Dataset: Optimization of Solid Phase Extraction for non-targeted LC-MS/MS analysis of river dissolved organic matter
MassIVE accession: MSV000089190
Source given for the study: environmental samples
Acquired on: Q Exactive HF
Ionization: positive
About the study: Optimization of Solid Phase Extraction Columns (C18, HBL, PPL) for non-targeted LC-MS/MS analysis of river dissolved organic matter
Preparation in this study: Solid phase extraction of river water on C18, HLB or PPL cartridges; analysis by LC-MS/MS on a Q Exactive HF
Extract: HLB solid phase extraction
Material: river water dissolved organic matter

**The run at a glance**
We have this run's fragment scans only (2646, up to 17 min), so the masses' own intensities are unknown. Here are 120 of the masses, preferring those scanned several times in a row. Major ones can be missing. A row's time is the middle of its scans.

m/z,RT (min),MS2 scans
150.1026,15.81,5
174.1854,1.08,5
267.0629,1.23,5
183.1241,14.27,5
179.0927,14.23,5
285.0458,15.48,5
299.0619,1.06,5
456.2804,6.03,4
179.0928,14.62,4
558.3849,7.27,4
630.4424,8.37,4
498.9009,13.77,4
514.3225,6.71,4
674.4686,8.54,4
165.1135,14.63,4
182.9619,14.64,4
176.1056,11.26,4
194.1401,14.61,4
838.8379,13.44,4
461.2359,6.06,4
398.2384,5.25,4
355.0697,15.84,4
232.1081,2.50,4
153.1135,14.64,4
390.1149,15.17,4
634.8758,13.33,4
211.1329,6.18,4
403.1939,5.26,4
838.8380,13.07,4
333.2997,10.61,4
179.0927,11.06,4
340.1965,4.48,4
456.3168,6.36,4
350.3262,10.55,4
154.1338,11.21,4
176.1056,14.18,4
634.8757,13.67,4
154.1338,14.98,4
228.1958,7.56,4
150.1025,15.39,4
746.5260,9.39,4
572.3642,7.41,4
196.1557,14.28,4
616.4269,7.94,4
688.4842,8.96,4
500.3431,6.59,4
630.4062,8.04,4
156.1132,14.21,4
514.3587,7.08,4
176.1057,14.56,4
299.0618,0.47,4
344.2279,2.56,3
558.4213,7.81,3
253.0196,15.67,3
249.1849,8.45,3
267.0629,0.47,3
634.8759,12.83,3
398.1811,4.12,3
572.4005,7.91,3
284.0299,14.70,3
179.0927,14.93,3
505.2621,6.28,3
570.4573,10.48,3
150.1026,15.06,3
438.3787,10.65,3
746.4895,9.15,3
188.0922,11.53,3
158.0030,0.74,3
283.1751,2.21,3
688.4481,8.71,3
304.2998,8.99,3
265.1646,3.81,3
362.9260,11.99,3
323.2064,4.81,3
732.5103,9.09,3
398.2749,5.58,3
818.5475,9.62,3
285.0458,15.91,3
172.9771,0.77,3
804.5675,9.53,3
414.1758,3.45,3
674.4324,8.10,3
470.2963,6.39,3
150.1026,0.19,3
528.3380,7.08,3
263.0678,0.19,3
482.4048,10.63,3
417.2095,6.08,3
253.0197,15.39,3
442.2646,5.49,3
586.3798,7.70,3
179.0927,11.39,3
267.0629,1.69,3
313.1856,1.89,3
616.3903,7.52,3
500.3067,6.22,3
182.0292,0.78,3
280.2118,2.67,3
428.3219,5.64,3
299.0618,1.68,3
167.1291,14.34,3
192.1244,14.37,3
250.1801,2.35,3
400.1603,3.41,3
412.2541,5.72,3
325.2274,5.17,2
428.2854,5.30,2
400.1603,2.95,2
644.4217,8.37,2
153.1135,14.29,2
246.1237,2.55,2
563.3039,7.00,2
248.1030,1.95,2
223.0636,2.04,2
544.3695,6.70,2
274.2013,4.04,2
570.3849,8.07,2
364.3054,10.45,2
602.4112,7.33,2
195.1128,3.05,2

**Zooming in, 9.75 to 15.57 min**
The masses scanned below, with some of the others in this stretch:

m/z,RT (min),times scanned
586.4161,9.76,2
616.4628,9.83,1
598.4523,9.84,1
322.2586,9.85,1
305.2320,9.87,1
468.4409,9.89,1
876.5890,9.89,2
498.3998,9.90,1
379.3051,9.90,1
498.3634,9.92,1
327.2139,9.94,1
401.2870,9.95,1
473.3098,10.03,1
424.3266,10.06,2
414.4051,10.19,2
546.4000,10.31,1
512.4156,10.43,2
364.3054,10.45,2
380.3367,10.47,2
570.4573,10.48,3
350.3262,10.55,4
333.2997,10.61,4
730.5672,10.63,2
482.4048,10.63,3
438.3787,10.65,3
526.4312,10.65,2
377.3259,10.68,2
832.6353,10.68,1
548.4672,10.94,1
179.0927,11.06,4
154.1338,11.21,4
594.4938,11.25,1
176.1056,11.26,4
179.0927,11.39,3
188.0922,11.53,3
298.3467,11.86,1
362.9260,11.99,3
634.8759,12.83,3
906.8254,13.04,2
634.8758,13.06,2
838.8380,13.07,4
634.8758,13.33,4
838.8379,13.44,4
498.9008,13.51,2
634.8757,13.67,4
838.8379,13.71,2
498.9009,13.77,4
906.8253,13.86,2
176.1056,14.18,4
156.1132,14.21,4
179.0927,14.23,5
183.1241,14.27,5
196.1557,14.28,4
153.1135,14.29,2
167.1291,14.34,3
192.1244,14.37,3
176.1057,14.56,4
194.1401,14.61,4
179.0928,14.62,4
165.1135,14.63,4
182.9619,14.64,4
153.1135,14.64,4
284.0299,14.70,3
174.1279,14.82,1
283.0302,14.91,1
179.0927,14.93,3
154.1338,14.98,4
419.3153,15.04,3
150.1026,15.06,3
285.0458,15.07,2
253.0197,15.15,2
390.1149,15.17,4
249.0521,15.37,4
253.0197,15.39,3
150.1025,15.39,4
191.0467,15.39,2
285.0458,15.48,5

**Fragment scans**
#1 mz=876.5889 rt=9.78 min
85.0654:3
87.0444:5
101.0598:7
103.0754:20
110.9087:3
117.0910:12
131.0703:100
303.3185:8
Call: Fragments with one fitting formula: 131.0703 C6H11O3+, 117.0910 C6H13O2+, 103.0754 C5H11O2+, 101.0598 C5H9O2+, 87.0444 C4H7O2+. Formula: undetermined. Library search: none.

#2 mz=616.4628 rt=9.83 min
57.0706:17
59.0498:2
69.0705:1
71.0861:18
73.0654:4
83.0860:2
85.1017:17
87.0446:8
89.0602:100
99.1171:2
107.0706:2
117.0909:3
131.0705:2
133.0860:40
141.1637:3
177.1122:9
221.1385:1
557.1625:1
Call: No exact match. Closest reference: Polidocanol, CCCCCCCCCCCCOCCOCCOCCOCCOCCOCCOCCOCCOCCO ([M+NH4]+ 600.4681), shifted by +15.9949 (+O). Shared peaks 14, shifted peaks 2. Likely C30H62O11, observed as [M+NH4]+. Suggests an extra oxygen (hydroxylated or oxidized form). Treat the relationship as a lead only.
Annotated peaks: m/z 221.1385 C10H21O5+ | m/z 177.1122 C8H17O4+ | m/z 133.0860 C6H13O3+ | m/z 131.0705 C6H11O3+ | m/z 117.0909 C6H13O2+ | m/z 107.0706 C4H11O3+ | m/z 99.1171 C7H15+ | m/z 89.0602 C4H9O2+ | m/z 87.0446 C4H7O2+ | m/z 85.1017 C6H13+ | m/z 83.0860 C6H11+ | m/z 73.0654 C4H9O+ | m/z 71.0861 C5H11+ | m/z 69.0705 C5H9+ | m/z 59.0498 C3H7O+ | m/z 57.0706 C4H9+

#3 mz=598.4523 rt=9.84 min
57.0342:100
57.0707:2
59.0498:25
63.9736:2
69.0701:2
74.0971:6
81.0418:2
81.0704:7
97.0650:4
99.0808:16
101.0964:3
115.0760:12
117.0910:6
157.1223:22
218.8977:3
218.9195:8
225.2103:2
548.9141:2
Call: Ion C30H64NO10+, likely [M+NH4]+ of C30H60O10; structure open. Estimated probability 0.94.
Possible structures for C30H60O10 [M+NH4]+ (probability): C=CCOCC(C)OCC(C)OCC(C)OCC(C)OCC(C)OCC(C)OCC(C)OCC(C)OCC(C)O (in silico), p=18% | C=CCOC(C)COC(C)COC(C)COC(C)COC(C)COC(C)COC(C)COC(C)COC(C)CO (in silico), p=5% | other, p=77%
Annotated peaks: m/z 157.1223 C9H17O2+ | m/z 117.0910 C6H13O2+ | m/z 115.0760 C6H11O2+ | m/z 99.0808 C6H11O+ | m/z 97.0650 C6H9O+ | m/z 81.0704 C6H9+ | m/z 59.0498 C3H7O+ | m/z 57.0342 C3H5O+

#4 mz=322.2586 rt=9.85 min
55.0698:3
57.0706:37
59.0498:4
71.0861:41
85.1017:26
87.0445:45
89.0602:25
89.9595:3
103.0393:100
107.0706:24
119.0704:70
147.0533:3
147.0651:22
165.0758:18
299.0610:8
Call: Ion formula C16H36NO5+; adduct and structure open. Estimated probability 0.99.
Annotated peaks: m/z 165.0758 C6H13O5+ | m/z 147.0651 C6H11O4+ | m/z 119.0704 C5H11O3+ | m/z 107.0706 C4H11O3+ | m/z 103.0393 C4H7O3+ | m/z 89.0602 C4H9O2+ | m/z 87.0445 C4H7O2+ | m/z 85.1017 C6H13+ | m/z 71.0861 C5H11+ | m/z 57.0706 C4H9+

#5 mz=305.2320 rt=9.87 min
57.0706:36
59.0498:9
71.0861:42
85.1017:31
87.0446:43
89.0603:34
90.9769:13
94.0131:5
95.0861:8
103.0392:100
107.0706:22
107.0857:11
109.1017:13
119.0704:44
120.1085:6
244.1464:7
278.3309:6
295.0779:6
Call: Ion C16H33O5+, likely [M+H]+ of C16H32O5; structure open. Estimated probability 0.98. Class: Carboxylic acids and derivatives.
Annotated peaks: m/z 119.0704 C5H11O3+ | m/z 109.1017 C8H13+ | m/z 107.0857 C8H11+ | m/z 107.0706 C4H11O3+ | m/z 103.0392 C4H7O3+ | m/z 95.0861 C7H11+ | m/z 89.0603 C4H9O2+ | m/z 87.0446 C4H7O2+ | m/z 85.1017 C6H13+ | m/z 71.0861 C5H11+ | m/z 59.0498 C3H7O+ | m/z 57.0706 C4H9+

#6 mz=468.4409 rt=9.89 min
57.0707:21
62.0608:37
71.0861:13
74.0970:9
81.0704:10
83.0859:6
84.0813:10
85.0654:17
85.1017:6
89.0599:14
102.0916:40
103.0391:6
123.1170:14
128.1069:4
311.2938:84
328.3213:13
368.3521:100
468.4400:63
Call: [M+H]+ of C29H57NO3; probably CCCCCCCCCCCCCCCCCC(=O)OCCN1C(C)(C)CC(O)CC1(C)C or a near isomer. Estimated probability 0.71.
Annotated peaks: m/z 468.4400 precursor | m/z 368.3521 C23H46NO2+ | m/z 328.3213 C20H42NO2+ | m/z 311.2938 C20H39O2+ | m/z 128.1069 C7H14NO+ | m/z 123.1170 C9H15+ | m/z 103.0391 C4H7O3+ | m/z 102.0916 C5H12NO+ | m/z 85.1017 C6H13+ | m/z 85.0654 C5H9O+ | m/z 84.0813 C5H10N+ | m/z 83.0859 C6H11+ | m/z 81.0704 C6H9+ | m/z 74.0970 C4H12N+ | m/z 71.0861 C5H11+ | m/z 62.0608 C2H8NO+ | m/z 57.0707 C4H9+

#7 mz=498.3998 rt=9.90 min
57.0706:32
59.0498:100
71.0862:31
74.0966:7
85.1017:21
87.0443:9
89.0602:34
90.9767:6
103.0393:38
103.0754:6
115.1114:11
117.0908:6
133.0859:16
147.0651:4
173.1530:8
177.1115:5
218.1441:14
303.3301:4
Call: Ion C25H56NO8+, likely [M+NH4]+ of C25H52O8; structure open. Estimated probability 0.97.
Possible structures for C25H52O8 [M+NH4]+ (probability): CCCCCCCCCCCOCCOCCOCCOCCOCCOCCOCCO, p=43% | CCCCCCCCCCOCC(C)OCCOCCOCCOCCOCCOCCO, p=4% | other, p=53%
Annotated peaks: m/z 177.1115 C8H17O4+ | m/z 173.1530 C10H21O2+ | m/z 147.0651 C6H11O4+ | m/z 133.0859 C6H13O3+ | m/z 117.0908 C6H13O2+ | m/z 115.1114 C7H15O+ | m/z 103.0754 C5H11O2+ | m/z 103.0393 C4H7O3+ | m/z 89.0602 C4H9O2+ | m/z 87.0443 C4H7O2+ | m/z 85.1017 C6H13+ | m/z 71.0862 C5H11+ | m/z 59.0498 C3H7O+ | m/z 57.0706 C4H9+

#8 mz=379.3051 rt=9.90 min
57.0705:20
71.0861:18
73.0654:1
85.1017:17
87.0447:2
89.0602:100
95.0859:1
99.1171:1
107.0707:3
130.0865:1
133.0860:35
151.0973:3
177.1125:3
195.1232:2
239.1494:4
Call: [M+H]+ of C20H42O6; a weak lead is 2-[2-[2-[2-(2-decoxyethoxy)ethoxy]ethoxy]ethoxy]ethanol, CCCCCCCCCCOCCOCCOCCOCCOCCO or something close to it. Estimated probability 0.63.
Annotated peaks: m/z 239.1494 C10H23O6+ | m/z 133.0860 C6H13O3+ | m/z 89.0602 C4H9O2+ | m/z 85.1017 C6H13+ | m/z 71.0861 C5H11+ | m/z 57.0705 C4H9+

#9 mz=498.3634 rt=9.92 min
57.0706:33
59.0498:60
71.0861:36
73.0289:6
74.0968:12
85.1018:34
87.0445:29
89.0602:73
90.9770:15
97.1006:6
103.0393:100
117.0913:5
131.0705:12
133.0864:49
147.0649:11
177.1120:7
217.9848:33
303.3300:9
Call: [M+NH4]+ of C24H48O9; a weak lead is CCCCCCCCCCOCCOCCOCCOCCOCCOCCOCC(=O)O or something close to it. Estimated probability 0.58.
Annotated peaks: m/z 177.1120 C8H17O4+ | m/z 147.0649 C6H11O4+ | m/z 133.0864 C6H13O3+ | m/z 131.0705 C6H11O3+ | m/z 117.0913 C6H13O2+ | m/z 103.0393 C4H7O3+ | m/z 97.1006 C7H13+ | m/z 89.0602 C4H9O2+ | m/z 87.0445 C4H7O2+ | m/z 85.1018 C6H13+ | m/z 73.0289 C3H5O2+ | m/z 71.0861 C5H11+ | m/z 59.0498 C3H7O+ | m/z 57.0706 C4H9+

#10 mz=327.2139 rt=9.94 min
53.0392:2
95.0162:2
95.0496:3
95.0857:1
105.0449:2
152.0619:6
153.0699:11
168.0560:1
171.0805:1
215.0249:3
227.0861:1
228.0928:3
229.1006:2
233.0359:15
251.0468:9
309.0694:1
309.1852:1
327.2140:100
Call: Appears at about the same time as scan 5, and together they fit one molecule, C16H32O5, as [M+H]+ there and [M+Na]+ here. The ion is then C16H32NaO5+.

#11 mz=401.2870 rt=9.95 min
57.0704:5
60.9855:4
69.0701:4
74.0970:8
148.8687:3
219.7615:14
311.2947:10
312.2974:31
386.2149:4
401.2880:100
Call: Comes out with scan 8, and together they fit one molecule, C20H42O6, as [M+H]+ there and [M+Na]+ here. The ion is then C20H42NaO6+.

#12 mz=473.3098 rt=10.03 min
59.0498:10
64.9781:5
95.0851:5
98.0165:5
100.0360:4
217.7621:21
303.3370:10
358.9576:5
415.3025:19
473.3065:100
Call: Ion formula probably C23H46NaO8+. This ion alone may not settle the call.

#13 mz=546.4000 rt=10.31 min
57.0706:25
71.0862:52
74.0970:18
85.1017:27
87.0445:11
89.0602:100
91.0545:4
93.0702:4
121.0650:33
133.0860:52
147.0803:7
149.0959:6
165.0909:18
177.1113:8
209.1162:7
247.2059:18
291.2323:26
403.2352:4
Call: Tentatively CCCCCCCCCc1ccc(OCCOCCOCCOCCOCCOCCOCCO)cc1 (C29H52O8, [M+NH4]+). Estimated probability 0.54.
Possible structures for C29H52O8 [M+NH4]+ (probability): CCCCCCCCCc1ccc(OCCOCCOCCOCCOCCOCCOCCO)cc1, p=54% | CCCCCCC(C)(C)c1ccc(OCCOCCOCCOCCOCCOCCOCCO)cc1, p=9% | CCC(C)CCC(CC)c1ccc(OCCOCCOCCOCCOCCOCCOCCO)cc1, p=4% | other, p=33%
Annotated peaks: m/z 291.2323 C19H31O2+ | m/z 247.2059 C17H27O+ | m/z 165.0909 C10H13O2+ | m/z 149.0959 C10H13O+ | m/z 147.0803 C10H11O+ | m/z 121.0650 C8H9O+ | m/z 93.0702 C7H9+ | m/z 91.0545 C7H7+ | m/z 87.0445 C4H7O2+ | m/z 85.1017 C6H13+ | m/z 71.0862 C5H11+ | m/z 57.0706 C4H9+

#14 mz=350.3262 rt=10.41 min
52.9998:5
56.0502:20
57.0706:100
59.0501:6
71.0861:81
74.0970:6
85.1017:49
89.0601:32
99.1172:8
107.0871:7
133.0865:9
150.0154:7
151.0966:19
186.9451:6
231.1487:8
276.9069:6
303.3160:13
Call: Ion formula C19H44NO4+; adduct and structure open. Estimated probability 0.96.
Annotated peaks: m/z 151.0966 C6H15O4+ | m/z 99.1172 C7H15+ | m/z 85.1017 C6H13+ | m/z 71.0861 C5H11+ | m/z 59.0501 C3H7O+ | m/z 57.0706 C4H9+

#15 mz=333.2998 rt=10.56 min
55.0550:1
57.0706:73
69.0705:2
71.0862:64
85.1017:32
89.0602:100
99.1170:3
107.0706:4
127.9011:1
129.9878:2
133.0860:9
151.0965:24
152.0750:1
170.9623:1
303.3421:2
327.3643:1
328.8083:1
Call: [M+H]+ of C19H40O4; a weak lead is 2-[2-(2-tridecoxyethoxy)ethoxy]ethanol, CCCCCCCCCCCCCOCCOCCOCCO or something close to it. Estimated probability 0.65. Class: Organooxygen compounds.
Annotated peaks: m/z 151.0965 C6H15O4+ | m/z 107.0706 C4H11O3+ | m/z 85.1017 C6H13+ | m/z 71.0862 C5H11+ | m/z 57.0706 C4H9+

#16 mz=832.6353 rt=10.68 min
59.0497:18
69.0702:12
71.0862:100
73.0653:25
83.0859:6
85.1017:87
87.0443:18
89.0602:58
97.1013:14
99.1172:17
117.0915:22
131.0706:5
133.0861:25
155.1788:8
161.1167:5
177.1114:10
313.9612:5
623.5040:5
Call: [M+NH4]+ of C42H86O14; a weak lead is CCCCCCCCCCCCCCCCOCCOCCOCCOCCOCCOCCOCCOCCOCCOCCOCCOCCOCCO or something close to it. Estimated probability 0.55. Class: Organooxygen compounds.
Annotated peaks: m/z 177.1114 C8H17O4+ | m/z 161.1167 C8H17O3+ | m/z 155.1788 C11H23+ | m/z 133.0861 C6H13O3+ | m/z 131.0706 C6H11O3+ | m/z 117.0915 C6H13O2+ | m/z 99.1172 C7H15+ | m/z 97.1013 C7H13+ | m/z 89.0602 C4H9O2+ | m/z 87.0443 C4H7O2+ | m/z 85.1017 C6H13+ | m/z 83.0859 C6H11+ | m/z 73.0653 C4H9O+ | m/z 71.0862 C5H11+ | m/z 69.0702 C5H9+ | m/z 59.0497 C3H7O+

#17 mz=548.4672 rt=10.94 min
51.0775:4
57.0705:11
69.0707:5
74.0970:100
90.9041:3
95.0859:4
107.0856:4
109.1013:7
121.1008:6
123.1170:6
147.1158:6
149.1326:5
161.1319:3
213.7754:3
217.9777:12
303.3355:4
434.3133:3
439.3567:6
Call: Ion formula probably C34H62NO4+. Estimated probability 0.66.
Annotated peaks: m/z 149.1326 C11H17+ | m/z 123.1170 C9H15+ | m/z 121.1008 C9H13+ | m/z 109.1013 C8H13+ | m/z 107.0856 C8H11+ | m/z 69.0707 C5H9+ | m/z 57.0705 C4H9+

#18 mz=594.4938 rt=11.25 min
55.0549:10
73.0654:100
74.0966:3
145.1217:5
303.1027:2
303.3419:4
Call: Ion formula probably C32H68NO8+. Estimated probability 0.52.
Possible structures for C32H64O8 [M+NH4]+ (probability): 1,6,11,16,21,26,31,36-octaoxacyclotetracontane, C1CCOCCCCOCCCCOCCCCOCCCCOCCCCOCCCCOCCCCOC1, p=32% | other, p=68%
Annotated peaks: m/z 145.1217 C8H17O2+ | m/z 73.0654 C4H9O+ | m/z 55.0549 C4H7+

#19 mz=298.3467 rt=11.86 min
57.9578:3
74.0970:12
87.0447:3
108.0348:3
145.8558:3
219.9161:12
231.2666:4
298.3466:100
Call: Ion formula C20H44N+; adduct and structure open.

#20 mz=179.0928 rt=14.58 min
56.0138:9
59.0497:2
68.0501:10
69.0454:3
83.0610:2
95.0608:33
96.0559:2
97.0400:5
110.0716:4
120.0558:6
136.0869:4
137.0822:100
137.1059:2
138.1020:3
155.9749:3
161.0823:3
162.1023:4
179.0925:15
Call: Ion C8H11N4O+, likely [M+H]+ of C8H10N4O; structure open. Estimated probability 0.89.
Annotated peaks: m/z 179.0925 precursor | m/z 137.0822 C6H9N4+ loss of C2H2O | m/z 136.0869 C7H10N3+ loss of HNCO | m/z 120.0558 C6H6N3+ loss of C2H5NO | m/z 110.0716 C5H8N3+ loss of C3H3NO | m/z 97.0400 C4H5N2O+ loss of C4H6N2 | m/z 95.0608 C5H7N2+ loss of C3H4N2O | m/z 68.0501 C4H6N+ | m/z 56.0138 C2H2NO+

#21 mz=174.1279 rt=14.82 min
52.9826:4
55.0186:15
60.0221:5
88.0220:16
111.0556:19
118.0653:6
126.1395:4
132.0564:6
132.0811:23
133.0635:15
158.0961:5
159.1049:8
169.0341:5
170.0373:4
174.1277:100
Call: Ion formula probably C12H16N+. The call may need more than this one scan.

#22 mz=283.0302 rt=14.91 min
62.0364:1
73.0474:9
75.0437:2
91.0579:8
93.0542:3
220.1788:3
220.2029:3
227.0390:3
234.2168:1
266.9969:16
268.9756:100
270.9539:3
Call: Reads as inorganic or metal-containing ion. Estimated probability 0.80.

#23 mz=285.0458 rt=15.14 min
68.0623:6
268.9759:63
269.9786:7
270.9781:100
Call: Reads as inorganic or metal-containing ion. Estimated probability 0.80.

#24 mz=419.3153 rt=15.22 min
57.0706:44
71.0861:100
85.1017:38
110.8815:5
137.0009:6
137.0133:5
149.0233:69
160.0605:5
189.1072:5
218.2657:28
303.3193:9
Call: Fragments with one fitting formula: 160.0605 C6H10NO4+, 85.1017 C6H13+. Formula: undetermined. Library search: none.

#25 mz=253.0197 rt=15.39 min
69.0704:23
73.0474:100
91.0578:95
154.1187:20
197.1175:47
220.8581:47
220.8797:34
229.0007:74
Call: Probably not a sample metabolite as such: iron adduct ion, FeC7H17O4S+. A better scan would help confirm this. Estimated probability 0.90.

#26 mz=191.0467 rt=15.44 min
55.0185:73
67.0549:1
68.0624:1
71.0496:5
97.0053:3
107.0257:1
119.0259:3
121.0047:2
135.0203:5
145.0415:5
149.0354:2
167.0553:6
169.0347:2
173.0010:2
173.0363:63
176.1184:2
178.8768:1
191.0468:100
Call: Ion formula probably C7H12O4P+. Estimated probability 0.61.
Annotated peaks: m/z 191.0468 precursor | m/z 173.0363 C7H10O3P+ loss of H2O | m/z 135.0203 C4H8O3P+ loss of C3H4O | m/z 71.0496 C4H7O+ | m/z 55.0185 C3H3O+

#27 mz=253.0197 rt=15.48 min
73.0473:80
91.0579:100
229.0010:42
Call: Probably not a sample metabolite as such: iron adduct ion, FeC7H17O4S+. A better scan would help confirm this. Estimated probability 0.90.

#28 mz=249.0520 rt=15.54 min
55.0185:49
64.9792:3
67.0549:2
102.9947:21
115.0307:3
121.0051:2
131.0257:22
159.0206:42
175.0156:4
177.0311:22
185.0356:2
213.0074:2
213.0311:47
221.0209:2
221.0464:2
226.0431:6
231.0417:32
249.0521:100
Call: Ion formula probably C9H14O6P+. Estimated probability 0.79.
Annotated peaks: m/z 249.0521 precursor | m/z 231.0417 C9H12O5P+ loss of H2O | m/z 213.0311 C9H10O4P+ loss of 2 H2O | m/z 177.0311 C6H10O4P+ loss of C3H4O2 | m/z 175.0156 C6H8O4P+ loss of C3H6O2 | m/z 159.0206 C6H8O3P+ loss of C3H6O3 | m/z 121.0051 C3H6O3P+ | m/z 55.0185 C3H3O+

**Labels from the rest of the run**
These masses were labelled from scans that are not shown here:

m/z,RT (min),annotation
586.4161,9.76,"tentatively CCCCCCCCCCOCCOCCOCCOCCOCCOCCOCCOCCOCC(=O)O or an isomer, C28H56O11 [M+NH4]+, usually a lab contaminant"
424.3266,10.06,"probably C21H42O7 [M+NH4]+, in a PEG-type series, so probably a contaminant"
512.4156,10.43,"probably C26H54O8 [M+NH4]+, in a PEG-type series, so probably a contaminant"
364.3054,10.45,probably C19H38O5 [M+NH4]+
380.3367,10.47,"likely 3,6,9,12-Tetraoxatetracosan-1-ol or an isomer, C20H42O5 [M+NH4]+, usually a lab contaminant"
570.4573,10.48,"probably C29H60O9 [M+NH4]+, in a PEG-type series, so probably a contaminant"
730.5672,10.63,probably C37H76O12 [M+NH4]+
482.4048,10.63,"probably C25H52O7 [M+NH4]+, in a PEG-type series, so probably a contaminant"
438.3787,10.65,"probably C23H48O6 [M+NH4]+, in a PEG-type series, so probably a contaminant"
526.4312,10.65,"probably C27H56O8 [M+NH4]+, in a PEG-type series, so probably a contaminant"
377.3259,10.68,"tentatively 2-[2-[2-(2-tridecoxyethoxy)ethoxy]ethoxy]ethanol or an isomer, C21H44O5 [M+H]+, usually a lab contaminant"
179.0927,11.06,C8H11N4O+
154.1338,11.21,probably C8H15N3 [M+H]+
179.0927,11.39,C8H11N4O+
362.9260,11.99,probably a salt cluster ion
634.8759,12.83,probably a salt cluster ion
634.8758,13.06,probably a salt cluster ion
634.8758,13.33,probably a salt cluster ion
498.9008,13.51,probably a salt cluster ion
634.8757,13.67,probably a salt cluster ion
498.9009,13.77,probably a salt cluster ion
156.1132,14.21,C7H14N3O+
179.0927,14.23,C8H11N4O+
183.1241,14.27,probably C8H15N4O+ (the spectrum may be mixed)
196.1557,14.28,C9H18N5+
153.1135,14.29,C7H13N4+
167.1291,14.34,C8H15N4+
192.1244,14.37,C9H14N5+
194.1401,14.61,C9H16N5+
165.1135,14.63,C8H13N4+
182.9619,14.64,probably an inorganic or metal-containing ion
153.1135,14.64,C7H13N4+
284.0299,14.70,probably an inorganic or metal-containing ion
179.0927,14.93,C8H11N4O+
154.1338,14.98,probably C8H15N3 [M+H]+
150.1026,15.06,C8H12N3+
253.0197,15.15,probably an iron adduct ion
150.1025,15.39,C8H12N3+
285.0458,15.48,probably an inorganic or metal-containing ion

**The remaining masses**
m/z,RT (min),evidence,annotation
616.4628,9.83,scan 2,"probably C30H62O11 [M+NH4]+, in a PEG-type series, so probably a contaminant"
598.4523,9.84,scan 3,probably C30H60O10 [M+NH4]+
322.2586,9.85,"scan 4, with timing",probably [M+NH4]+ of the molecule that gives 305.2320 (C16H32O5)
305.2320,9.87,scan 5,probably C16H32O5 [M+H]+
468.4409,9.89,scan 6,"likely CCCCCCCCCCCCCCCCCC(=O)OCCN1C(C)(C)CC(O)CC1(C)C or an isomer, C29H57NO3 [M+H]+, usually a lab contaminant"
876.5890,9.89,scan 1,unknown
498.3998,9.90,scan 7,probably C25H52O8 [M+NH4]+
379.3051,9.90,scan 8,"tentatively 2-[2-[2-[2-(2-decoxyethoxy)ethoxy]ethoxy]ethoxy]ethanol or an isomer, C20H42O6 [M+H]+, usually a lab contaminant"
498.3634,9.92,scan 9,"tentatively CCCCCCCCCCOCCOCCOCCOCCOCCOCCOCC(=O)O or an isomer, C24H48O9 [M+NH4]+, usually a lab contaminant"
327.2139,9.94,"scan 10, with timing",probably [M+Na]+ of the molecule that gives 305.2320 (C16H32O5)
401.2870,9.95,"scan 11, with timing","probably [M+Na]+ of the molecule that gives 379.3051 (C20H42O6), usually a lab contaminant"
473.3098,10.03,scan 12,tentatively C23H46NaO8+
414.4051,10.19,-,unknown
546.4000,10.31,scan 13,"tentatively CCCCCCCCCc1ccc(OCCOCCOCCOCCOCCOCCOCCO)cc1, C29H52O8 [M+NH4]+, usually a lab contaminant"
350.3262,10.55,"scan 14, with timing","probably [M+NH4]+ of the molecule that gives 333.2997 (tentatively 2-[2-(2-tridecoxyethoxy)ethoxy]ethanol or an isomer), usually a lab contaminant"
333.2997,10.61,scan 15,"tentatively 2-[2-(2-tridecoxyethoxy)ethoxy]ethanol or an isomer, C19H40O4 [M+H]+, usually a lab contaminant"
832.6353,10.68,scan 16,"tentatively CCCCCCCCCCCCCCCCOCCOCCOCCOCCOCCOCCOCCOCCOCCOCCOCCOCCOCCO or an isomer, C42H86O14 [M+NH4]+, usually a lab contaminant"
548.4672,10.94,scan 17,tentatively C34H62NO4+
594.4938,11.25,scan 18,tentatively C32H68NO8+
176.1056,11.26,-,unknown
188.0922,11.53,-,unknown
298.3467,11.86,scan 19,probably C20H44N+
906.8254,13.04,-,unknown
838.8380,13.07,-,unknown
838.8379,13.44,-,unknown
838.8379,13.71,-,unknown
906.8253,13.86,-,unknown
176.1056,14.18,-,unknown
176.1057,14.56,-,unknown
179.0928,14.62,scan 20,probably C8H10N4O [M+H]+
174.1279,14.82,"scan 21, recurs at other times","tentatively C12H16N+ (perhaps background, or a peak's tail)"
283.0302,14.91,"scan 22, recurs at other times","probably an inorganic or metal-containing ion (perhaps background, or a peak's tail)"
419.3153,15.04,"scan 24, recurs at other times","unknown (perhaps background, or a peak's tail)"
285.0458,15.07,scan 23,probably an inorganic or metal-containing ion
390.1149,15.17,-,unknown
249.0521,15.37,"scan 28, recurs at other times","tentatively C9H14O6P+ (perhaps background, or a peak's tail)"
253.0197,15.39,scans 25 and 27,probably an iron adduct ion
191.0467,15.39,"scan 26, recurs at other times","tentatively C7H12O4P+ (perhaps background, or a peak's tail)"

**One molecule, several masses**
- At 9.87 min, 3 masses probably come from one molecule, C16H32O5: 305.2320 [M+H]+, 327.2139 [M+Na]+ and 322.2586 [M+NH4]+.
- At 9.90 min, 2 masses probably come from one molecule, tentatively 2-[2-[2-[2-(2-decoxyethoxy)ethoxy]ethoxy]ethoxy]ethanol or an isomer (C20H42O6), usually a lab contaminant: 379.3051 [M+H]+ and 401.2870 [M+Na]+.
- At 10.61 min, 2 masses probably come from one molecule, tentatively 2-[2-(2-tridecoxyethoxy)ethoxy]ethanol or an isomer (C19H40O4), usually a lab contaminant: 333.2997 [M+H]+ and 350.3262 [M+NH4]+.